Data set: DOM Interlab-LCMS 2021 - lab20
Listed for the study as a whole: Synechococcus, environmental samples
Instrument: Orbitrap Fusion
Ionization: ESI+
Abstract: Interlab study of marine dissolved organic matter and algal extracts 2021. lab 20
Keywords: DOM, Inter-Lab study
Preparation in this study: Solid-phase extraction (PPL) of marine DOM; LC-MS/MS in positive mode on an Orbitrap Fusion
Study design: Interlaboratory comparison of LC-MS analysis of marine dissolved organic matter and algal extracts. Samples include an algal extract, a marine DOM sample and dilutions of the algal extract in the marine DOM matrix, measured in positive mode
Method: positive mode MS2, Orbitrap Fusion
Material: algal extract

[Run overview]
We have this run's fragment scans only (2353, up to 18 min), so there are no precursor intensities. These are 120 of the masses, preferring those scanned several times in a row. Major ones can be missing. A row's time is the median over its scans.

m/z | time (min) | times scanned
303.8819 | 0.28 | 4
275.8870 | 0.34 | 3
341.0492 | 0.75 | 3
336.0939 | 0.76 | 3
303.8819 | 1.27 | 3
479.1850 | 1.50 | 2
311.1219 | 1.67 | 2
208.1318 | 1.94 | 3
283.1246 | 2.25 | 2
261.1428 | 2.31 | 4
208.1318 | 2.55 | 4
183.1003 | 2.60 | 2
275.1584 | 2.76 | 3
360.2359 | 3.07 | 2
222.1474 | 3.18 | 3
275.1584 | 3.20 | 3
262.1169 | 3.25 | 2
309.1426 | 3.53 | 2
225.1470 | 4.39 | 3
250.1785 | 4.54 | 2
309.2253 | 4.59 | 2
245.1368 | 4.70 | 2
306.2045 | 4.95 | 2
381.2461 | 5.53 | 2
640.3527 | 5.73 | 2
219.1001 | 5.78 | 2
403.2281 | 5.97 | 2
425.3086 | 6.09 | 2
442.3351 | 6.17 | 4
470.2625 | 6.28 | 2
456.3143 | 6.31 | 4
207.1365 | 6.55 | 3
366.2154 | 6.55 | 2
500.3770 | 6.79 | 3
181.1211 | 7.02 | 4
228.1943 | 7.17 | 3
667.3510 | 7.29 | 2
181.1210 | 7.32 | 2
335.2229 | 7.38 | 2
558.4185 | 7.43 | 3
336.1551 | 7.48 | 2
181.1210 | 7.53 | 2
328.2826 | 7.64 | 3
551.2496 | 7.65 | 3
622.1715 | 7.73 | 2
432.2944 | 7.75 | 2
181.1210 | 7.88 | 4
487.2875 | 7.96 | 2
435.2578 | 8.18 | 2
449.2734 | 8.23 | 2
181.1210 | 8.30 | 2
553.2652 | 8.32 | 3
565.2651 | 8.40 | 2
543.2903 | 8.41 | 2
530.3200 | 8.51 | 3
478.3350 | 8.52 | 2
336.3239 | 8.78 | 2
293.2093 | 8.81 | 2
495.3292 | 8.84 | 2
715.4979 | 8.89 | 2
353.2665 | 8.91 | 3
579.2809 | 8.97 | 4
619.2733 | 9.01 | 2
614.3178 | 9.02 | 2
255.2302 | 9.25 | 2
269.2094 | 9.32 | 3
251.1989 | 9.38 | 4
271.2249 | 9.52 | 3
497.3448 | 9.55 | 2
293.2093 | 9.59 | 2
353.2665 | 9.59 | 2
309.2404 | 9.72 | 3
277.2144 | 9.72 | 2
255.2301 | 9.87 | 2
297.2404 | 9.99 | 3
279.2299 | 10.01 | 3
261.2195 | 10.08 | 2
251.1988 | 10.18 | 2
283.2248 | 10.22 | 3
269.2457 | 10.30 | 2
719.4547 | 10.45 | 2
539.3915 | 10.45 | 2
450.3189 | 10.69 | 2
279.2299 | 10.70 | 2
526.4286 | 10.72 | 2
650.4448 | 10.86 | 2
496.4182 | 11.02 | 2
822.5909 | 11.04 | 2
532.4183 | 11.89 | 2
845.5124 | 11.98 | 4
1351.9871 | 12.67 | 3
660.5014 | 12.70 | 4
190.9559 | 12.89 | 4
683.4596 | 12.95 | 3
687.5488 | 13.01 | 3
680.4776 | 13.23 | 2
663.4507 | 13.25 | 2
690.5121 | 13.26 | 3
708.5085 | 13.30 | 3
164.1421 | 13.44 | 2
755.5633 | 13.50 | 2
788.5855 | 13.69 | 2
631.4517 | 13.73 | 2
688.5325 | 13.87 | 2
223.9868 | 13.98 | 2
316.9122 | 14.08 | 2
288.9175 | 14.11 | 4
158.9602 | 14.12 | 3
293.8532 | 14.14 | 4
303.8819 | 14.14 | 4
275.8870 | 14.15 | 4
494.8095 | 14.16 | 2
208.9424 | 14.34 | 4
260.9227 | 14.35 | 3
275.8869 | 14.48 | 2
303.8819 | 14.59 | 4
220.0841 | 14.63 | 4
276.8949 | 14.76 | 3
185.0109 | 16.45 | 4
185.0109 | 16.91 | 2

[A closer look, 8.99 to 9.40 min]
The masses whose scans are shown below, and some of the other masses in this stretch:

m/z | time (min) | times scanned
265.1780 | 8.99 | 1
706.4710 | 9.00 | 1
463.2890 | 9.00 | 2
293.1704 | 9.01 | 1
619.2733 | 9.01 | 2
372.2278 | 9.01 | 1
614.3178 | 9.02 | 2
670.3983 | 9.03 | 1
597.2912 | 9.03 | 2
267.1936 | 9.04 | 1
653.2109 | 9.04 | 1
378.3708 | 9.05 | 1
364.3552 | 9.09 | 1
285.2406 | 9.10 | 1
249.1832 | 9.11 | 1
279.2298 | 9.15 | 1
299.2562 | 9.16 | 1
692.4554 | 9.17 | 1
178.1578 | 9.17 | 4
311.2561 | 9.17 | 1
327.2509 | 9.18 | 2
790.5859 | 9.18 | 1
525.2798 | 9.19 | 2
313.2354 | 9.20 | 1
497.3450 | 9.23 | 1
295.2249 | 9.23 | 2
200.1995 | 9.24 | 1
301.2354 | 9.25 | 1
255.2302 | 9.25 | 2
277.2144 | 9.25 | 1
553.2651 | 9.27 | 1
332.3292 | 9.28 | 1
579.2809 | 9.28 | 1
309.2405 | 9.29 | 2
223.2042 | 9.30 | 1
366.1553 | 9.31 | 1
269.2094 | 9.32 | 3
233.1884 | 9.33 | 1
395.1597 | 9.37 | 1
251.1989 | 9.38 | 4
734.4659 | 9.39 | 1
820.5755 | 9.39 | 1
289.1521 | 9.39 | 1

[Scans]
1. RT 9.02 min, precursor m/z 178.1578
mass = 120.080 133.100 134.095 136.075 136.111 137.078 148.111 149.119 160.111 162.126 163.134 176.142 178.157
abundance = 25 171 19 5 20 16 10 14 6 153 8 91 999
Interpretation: Likely formula C12H19N ([M+H]+, ion C12H20N+). Class: Benzene and substituted derivatives.
Structure candidates for C12H19N [M+H]+, most likely first: 2,6-Diisopropylaniline, CC(C)c1cccc(C(C)C)c1N, p=0.31; something else, p=0.69
Peak assignments: 178.157 C12H20N+ (precursor); 162.126 C11H16N+; 148.111 C10H14N+; 136.111 C9H14N+; 134.095 C9H12N+; 133.100 C10H13+; 120.080 C8H10N+

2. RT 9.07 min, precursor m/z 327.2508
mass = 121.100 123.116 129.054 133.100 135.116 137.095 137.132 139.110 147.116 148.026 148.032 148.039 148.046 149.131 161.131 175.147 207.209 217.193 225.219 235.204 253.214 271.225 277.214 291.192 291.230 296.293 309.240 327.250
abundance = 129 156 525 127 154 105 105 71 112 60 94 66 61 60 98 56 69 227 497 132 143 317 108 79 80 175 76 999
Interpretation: Likely formula C19H34O4 ([M+H]+, ion C19H35O4+).
Peak assignments: 327.250 C19H35O4+ (precursor); 309.240 C19H33O3+; 291.230 C19H31O2+; 277.214 C18H29O2+; 271.225 C16H31O3+; 253.214 C16H29O2+; 235.204 C16H27O+; 225.219 C15H29O+; 217.193 C16H25+; 207.209 C15H27+; 175.147 C13H19+; 161.131 C12H17+; 149.131 C11H17+; 147.116 C11H15+; 139.110 C9H15O+; 137.132 C10H17+; 137.095 C9H13O+; 135.116 C10H15+; 133.100 C10H13+; 129.054 C6H9O3+; 123.116 C9H15+; 121.100 C9H13+

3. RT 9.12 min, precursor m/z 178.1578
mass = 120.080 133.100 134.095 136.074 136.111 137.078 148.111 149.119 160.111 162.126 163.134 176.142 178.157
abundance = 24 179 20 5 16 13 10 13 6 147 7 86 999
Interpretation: Likely formula C12H19N ([M+H]+, ion C12H20N+). Class: Benzene and substituted derivatives.
Structure candidates for C12H19N [M+H]+, most likely first: 2,6-Diisopropylaniline, CC(C)c1cccc(C(C)C)c1N, p=0.31; something else, p=0.69
Peak assignments: 178.157 C12H20N+ (precursor); 162.126 C11H16N+; 148.111 C10H14N+; 136.111 C9H14N+; 134.095 C9H12N+; 133.100 C10H13+; 120.080 C8H10N+

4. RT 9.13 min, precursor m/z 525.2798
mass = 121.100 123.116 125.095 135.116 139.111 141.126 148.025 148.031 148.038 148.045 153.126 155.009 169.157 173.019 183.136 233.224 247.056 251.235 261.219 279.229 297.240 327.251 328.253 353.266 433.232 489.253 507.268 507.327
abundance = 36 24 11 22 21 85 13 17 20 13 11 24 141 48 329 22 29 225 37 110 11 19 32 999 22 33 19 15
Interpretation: Formula candidates: C24H46O10P+ 0.66; C29H42NaO7+ 0.11. If right, neutral C24H45O10P, [M+H]+. If C24H46O10P+: assigned product ions: 353.266 C21H37O4+, 279.229 C18H31O2+, 251.235 C17H31O+, 183.136 C11H19O2+, 173.019 C3H10O6P+, 169.157 C11H21O+, 141.126 C9H17O+.

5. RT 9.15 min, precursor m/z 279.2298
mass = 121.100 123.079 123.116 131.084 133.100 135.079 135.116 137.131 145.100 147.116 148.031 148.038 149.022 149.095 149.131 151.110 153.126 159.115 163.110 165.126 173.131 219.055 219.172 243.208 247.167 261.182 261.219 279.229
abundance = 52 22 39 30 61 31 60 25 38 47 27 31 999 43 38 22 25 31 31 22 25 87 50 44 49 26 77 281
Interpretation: Likely formula C18H30O2 ([M+H]+, ion C18H31O2+). Some main peaks are unassigned, so the spectrum may be mixed.

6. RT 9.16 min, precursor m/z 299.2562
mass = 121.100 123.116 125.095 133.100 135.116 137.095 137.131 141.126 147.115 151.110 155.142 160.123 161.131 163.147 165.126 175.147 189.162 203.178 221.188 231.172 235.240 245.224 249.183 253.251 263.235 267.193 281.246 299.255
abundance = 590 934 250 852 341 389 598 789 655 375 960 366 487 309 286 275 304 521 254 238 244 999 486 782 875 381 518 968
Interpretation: Ion formula C18H35O3+; adduct and structure open.
Peak assignments: 299.255 C18H35O3+ (precursor); 281.246 C18H33O2+; 263.235 C18H31O+; 253.251 C17H33O+; 245.224 C18H29+; 235.240 C17H31+; 221.188 C15H25O+; 203.178 C15H23+; 163.147 C12H19+; 161.131 C12H17+; 160.123 C12H16+•; 155.142 C10H19O+; 151.110 C10H15O+; 147.115 C11H15+; 141.126 C9H17O+; 137.131 C10H17+; 137.095 C9H13O+; 135.116 C10H15+; 133.100 C10H13+; 125.095 C8H13O+; 123.116 C9H15+; 121.100 C9H13+

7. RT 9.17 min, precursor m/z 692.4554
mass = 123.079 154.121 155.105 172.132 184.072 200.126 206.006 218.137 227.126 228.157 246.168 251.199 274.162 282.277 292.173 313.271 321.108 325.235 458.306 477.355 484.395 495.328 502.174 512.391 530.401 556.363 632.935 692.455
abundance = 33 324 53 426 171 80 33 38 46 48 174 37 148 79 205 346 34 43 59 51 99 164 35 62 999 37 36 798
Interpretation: Neutral losses: C6H10O5 to 530.401. Low-mass fragments fit 172.132 C9H18NO2+, 155.105 C9H15O2+, 154.121 C9H16NO+.

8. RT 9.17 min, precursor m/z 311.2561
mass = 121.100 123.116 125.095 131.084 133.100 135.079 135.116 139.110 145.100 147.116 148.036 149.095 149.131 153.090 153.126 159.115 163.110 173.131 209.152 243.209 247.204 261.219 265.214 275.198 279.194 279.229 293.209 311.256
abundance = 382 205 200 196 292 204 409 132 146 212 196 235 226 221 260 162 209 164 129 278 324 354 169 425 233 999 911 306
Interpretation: Likely the lipid FA 18:2;O methyl ester (C19H34O3, [M+H]+).
Peak assignments: 311.256 C19H35O3+ (precursor); 279.229 C18H31O2+; 265.214 C17H29O2+; 261.219 C18H29O+; 247.204 C17H27O+; 243.209 C18H27+; 209.152 C13H21O2+; 163.110 C11H15O+; 159.115 C12H15+; 153.126 C10H17O+; 153.090 C9H13O2+; 149.131 C11H17+; 149.095 C10H13O+; 147.116 C11H15+; 145.100 C11H13+; 139.110 C9H15O+; 135.116 C10H15+; 135.079 C9H11O+; 133.100 C10H13+; 131.084 C10H11+; 125.095 C8H13O+; 123.116 C9H15+; 121.100 C9H13+

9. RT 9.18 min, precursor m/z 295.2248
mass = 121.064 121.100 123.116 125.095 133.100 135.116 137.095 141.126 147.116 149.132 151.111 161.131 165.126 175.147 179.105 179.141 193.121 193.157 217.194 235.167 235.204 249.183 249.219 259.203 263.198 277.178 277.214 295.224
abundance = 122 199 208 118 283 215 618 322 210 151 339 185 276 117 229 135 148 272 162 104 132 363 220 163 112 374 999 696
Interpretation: Ion formula C18H31O3+; adduct and structure open.
Peak assignments: 295.224 C18H31O3+ (precursor); 277.214 C18H29O2+; 263.198 C17H27O2+; 259.203 C18H27O+; 249.219 C17H29O+; 249.183 C16H25O2+; 235.204 C16H27O+; 235.167 C15H23O2+; 217.194 C16H25+; 193.157 C13H21O+; 193.121 C12H17O2+; 179.141 C12H19O+; 179.105 C11H15O2+; 175.147 C13H19+; 165.126 C11H17O+; 161.131 C12H17+; 151.111 C10H15O+; 149.132 C11H17+; 147.116 C11H15+; 141.126 C9H17O+; 137.095 C9H13O+; 135.116 C10H15+; 133.100 C10H13+; 125.095 C8H13O+; 123.116 C9H15+; 121.100 C9H13+; 121.064 C8H9O+

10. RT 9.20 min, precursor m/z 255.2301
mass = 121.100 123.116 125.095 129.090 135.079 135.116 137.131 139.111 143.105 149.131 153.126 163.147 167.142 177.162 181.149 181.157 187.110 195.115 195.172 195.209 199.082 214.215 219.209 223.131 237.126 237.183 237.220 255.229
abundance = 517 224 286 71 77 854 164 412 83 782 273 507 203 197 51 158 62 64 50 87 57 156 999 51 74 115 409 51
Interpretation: Ion formula C16H31O2+; adduct and structure open.
Peak assignments: 255.229 C16H31O2+ (precursor); 237.220 C16H29O+; 219.209 C16H27+; 195.209 C14H27+; 195.172 C13H23O+; 181.157 C12H21O+; 177.162 C13H21+; 167.142 C11H19O+; 153.126 C10H17O+; 143.105 C8H15O2+; 139.111 C9H15O+; 137.131 C10H17+; 135.116 C10H15+; 129.090 C7H13O2+; 125.095 C8H13O+; 123.116 C9H15+; 121.100 C9H13+

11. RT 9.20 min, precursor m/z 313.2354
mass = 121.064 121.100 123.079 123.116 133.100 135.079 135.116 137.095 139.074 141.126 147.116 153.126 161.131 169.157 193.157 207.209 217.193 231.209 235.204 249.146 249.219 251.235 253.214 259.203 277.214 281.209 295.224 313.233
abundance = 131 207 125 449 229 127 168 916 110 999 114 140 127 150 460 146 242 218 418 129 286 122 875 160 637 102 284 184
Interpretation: Ion formula C18H33O4+; adduct and structure open.
Peak assignments: 313.233 C18H33O4+ (precursor); 295.224 C18H31O3+; 281.209 C17H29O3+; 277.214 C18H29O2+; 259.203 C18H27O+; 253.214 C16H29O2+; 251.235 C17H31O+; 249.219 C17H29O+; 235.204 C16H27O+; 231.209 C17H27+; 217.193 C16H25+; 207.209 C15H27+; 193.157 C13H21O+; 169.157 C11H21O+; 161.131 C12H17+; 153.126 C10H17O+; 147.116 C11H15+; 141.126 C9H17O+; 139.074 C8H11O2+; 137.095 C9H13O+; 135.116 C10H15+; 135.079 C9H11O+; 133.100 C10H13+; 123.116 C9H15+; 123.079 C8H11O+; 121.100 C9H13+; 121.064 C8H9O+

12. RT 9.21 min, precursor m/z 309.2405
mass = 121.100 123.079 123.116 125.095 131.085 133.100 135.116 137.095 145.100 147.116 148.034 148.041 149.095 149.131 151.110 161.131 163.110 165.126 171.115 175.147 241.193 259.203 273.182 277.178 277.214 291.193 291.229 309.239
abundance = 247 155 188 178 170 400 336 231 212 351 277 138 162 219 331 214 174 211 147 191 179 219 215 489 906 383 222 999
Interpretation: Ion formula C19H33O3+; adduct and structure open. Class: Fatty Acyls.
Peak assignments: 309.239 C19H33O3+ (precursor); 291.229 C19H31O2+; 277.214 C18H29O2+; 259.203 C18H27O+; 241.193 C18H25+; 175.147 C13H19+; 165.126 C11H17O+; 163.110 C11H15O+; 161.131 C12H17+; 151.110 C10H15O+; 149.131 C11H17+; 149.095 C10H13O+; 147.116 C11H15+; 145.100 C11H13+; 137.095 C9H13O+; 135.116 C10H15+; 133.100 C10H13+; 131.085 C10H11+; 125.095 C8H13O+; 123.116 C9H15+; 123.079 C8H11O+; 121.100 C9H13+

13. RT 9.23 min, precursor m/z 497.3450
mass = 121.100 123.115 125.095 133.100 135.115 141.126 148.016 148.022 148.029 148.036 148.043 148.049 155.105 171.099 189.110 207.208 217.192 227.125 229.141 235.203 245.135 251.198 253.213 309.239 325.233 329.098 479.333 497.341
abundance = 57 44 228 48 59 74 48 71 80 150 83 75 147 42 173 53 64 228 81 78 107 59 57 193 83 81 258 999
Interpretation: Neutral losses: H2O to 479.333. Low-mass fragments fit 155.105 C9H15O2+, 133.100 C10H13+, 125.095 C8H13O+, 121.100 C9H13+.

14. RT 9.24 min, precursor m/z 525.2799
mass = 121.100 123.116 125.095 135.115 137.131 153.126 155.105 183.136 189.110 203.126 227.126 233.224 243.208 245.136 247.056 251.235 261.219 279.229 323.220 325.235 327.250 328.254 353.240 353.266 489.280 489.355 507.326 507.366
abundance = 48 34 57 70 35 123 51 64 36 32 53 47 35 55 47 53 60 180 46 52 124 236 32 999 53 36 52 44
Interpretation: Formula candidates: C24H46O10P+ 0.16. Low-mass fragments fit 155.105 C9H15O2+, 153.126 C10H17O+, 135.115 C10H15+, 125.095 C8H13O+.

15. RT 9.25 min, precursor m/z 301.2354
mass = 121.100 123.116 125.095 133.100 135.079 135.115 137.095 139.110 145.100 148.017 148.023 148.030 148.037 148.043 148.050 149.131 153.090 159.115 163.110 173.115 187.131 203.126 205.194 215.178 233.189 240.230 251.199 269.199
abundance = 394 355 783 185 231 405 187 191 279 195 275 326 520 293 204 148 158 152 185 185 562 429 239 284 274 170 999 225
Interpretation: Tentative composition C17H33O4+.
Structure candidates for C17H32O4 [M+H]+, most likely first: 16-methoxy-16-oxohexadecanoic acid, COC(=O)CCCCCCCCCCCCCCC(=O)O, p=0.29; methyl 16-hydroxy-10-oxohexadecanoate, COC(=O)CCCCCCCCC(=O)CCCCCCO, p=0.04; something else, p=0.67
Peak assignments: 251.199 C16H27O2+; 233.189 C16H25O+; 215.178 C16H23+; 205.194 C15H25+; 203.126 C10H19O4+; 187.131 C10H19O3+; 173.115 C9H17O3+; 163.110 C11H15O+; 159.115 C12H15+; 153.090 C9H13O2+; 149.131 C11H17+; 145.100 C11H13+; 139.110 C9H15O+; 137.095 C9H13O+; 135.115 C10H15+; 135.079 C9H11O+; 133.100 C10H13+; 125.095 C8H13O+; 123.116 C9H15+; 121.100 C9H13+

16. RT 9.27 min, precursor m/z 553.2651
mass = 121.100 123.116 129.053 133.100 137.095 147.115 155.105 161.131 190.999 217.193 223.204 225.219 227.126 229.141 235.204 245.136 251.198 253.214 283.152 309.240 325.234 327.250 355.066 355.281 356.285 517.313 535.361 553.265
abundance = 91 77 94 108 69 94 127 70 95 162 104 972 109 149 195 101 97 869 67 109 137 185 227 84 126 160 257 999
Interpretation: Low-mass fragments fit 161.131 C12H17+, 155.105 C9H15O2+, 147.115 C11H15+, 137.095 C9H13O+, 133.100 C10H13+, 129.053 C6H9O3+, 123.116 C9H15+, 121.100 C9H13+.

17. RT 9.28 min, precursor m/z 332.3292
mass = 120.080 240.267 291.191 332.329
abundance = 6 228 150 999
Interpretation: Ion formula C23H42N+; adduct and structure open. Class: Benzene and substituted derivatives.
Peak assignments: 332.329 C23H42N+ (precursor); 240.267 C16H34N+

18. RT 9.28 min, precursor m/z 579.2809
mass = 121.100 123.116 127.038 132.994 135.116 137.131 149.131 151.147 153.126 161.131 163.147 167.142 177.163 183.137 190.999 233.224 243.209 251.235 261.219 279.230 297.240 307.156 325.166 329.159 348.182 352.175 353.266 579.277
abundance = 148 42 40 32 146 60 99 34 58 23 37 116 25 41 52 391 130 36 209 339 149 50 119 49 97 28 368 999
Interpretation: Formula candidates: C28H43N4O7S+ 0.42. Low-mass fragments fit 167.142 C11H19O+, 163.147 C12H19+, 161.131 C12H17+, 153.126 C10H17O+, 151.147 C11H19+, 149.131 C11H17+, 137.131 C10H17+, 135.116 C10H15+, 127.038 C6H7O3+, 123.116 C9H15+, 121.100 C9H13+.

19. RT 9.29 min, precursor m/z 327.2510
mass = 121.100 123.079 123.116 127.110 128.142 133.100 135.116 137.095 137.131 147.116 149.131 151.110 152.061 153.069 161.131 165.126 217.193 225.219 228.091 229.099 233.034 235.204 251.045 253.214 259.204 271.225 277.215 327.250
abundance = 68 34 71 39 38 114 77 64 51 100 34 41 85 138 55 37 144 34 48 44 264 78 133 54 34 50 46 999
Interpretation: Ion formula C19H35O4+; adduct and structure open. Another ion of the same compound would help confirm this.
Peak assignments: 327.250 C19H35O4+ (precursor); 277.215 C18H29O2+; 271.225 C16H31O3+; 259.204 C18H27O+; 253.214 C16H29O2+; 235.204 C16H27O+; 225.219 C15H29O+; 217.193 C16H25+; 165.126 C11H17O+; 161.131 C12H17+; 151.110 C10H15O+; 149.131 C11H17+; 147.116 C11H15+; 137.131 C10H17+; 137.095 C9H13O+; 135.116 C10H15+; 133.100 C10H13+; 127.110 C8H15O+; 123.116 C9H15+; 123.079 C8H11O+; 121.100 C9H13+

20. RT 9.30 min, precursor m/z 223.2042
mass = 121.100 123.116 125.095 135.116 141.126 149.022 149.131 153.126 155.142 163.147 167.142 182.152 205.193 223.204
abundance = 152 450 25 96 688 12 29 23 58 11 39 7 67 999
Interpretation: Ion formula C15H27O+; adduct and structure open.
Peak assignments: 223.204 C15H27O+ (precursor); 205.193 C15H25+; 167.142 C11H19O+; 155.142 C10H19O+; 149.131 C11H17+; 141.126 C9H17O+; 135.116 C10H15+; 123.116 C9H15+; 121.100 C9H13+

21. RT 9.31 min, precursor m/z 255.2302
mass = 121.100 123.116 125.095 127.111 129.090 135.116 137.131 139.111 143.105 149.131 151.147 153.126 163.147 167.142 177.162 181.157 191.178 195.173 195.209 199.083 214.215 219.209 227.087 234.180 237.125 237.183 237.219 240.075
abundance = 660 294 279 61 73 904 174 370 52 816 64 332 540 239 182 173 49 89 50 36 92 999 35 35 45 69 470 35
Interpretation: Ion formula C16H31O2+; adduct and structure open.
Peak assignments: 237.219 C16H29O+; 219.209 C16H27+; 195.209 C14H27+; 195.173 C13H23O+; 191.178 C14H23+; 181.157 C12H21O+; 177.162 C13H21+; 167.142 C11H19O+; 153.126 C10H17O+; 151.147 C11H19+; 143.105 C8H15O2+; 139.111 C9H15O+; 137.131 C10H17+; 135.116 C10H15+; 129.090 C7H13O2+; 127.111 C8H15O+; 125.095 C8H13O+; 123.116 C9H15+; 121.100 C9H13+

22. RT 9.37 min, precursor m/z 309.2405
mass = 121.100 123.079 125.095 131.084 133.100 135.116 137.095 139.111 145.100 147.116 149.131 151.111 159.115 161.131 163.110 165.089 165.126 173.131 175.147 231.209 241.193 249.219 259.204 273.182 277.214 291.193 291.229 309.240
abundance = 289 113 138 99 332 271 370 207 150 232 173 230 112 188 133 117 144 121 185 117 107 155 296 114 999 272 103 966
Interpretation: Ion formula C19H33O3+; adduct and structure open. Class: Fatty Acyls.
Peak assignments: 309.240 C19H33O3+ (precursor); 291.229 C19H31O2+; 277.214 C18H29O2+; 259.204 C18H27O+; 249.219 C17H29O+; 241.193 C18H25+; 231.209 C17H27+; 175.147 C13H19+; 165.126 C11H17O+; 165.089 C10H13O2+; 163.110 C11H15O+; 161.131 C12H17+; 159.115 C12H15+; 151.111 C10H15O+; 149.131 C11H17+; 147.116 C11H15+; 145.100 C11H13+; 139.111 C9H15O+; 137.095 C9H13O+; 135.116 C10H15+; 133.100 C10H13+; 131.084 C10H11+; 125.095 C8H13O+; 123.079 C8H11O+; 121.100 C9H13+

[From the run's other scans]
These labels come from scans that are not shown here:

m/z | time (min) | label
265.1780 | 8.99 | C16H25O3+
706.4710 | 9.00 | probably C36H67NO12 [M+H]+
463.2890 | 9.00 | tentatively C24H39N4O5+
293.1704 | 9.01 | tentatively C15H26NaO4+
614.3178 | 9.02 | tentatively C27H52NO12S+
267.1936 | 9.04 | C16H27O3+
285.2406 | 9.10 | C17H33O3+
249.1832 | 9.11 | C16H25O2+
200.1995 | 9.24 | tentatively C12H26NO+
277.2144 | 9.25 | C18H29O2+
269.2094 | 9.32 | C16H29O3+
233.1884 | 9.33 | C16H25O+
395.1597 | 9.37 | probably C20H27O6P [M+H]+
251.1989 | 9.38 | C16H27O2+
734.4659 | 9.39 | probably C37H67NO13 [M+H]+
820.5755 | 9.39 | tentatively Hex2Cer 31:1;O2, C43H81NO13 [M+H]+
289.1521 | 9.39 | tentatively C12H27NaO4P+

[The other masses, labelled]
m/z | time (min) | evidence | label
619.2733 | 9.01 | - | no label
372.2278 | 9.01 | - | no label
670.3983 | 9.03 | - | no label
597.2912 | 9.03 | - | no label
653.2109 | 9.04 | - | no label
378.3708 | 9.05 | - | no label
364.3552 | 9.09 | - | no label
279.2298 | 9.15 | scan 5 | probably C18H30O2 [M+H]+ (the spectrum may be mixed)
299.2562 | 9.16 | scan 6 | C18H35O3+
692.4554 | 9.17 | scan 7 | no label
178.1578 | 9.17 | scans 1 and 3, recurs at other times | probably C12H19N [M+H]+ (perhaps background, or a peak's tail)
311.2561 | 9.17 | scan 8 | likely FA 18:2;O methyl ester, C19H34O3 [M+H]+
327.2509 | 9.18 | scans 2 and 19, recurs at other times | probably C19H34O4 [M+H]+ (perhaps background, or a peak's tail)
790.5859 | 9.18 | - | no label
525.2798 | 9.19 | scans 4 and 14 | no label
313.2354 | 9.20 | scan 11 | C18H33O4+
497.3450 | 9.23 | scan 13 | no label
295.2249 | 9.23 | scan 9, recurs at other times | C18H31O3+ (perhaps background, or a peak's tail)
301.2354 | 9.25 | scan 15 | tentatively C17H33O4+
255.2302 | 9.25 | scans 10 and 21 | C16H31O2+
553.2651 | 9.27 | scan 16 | no label
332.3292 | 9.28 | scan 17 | C23H42N+
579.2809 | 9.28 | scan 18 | no label
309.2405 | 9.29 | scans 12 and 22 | C19H33O3+
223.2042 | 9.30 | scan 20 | C15H27O+
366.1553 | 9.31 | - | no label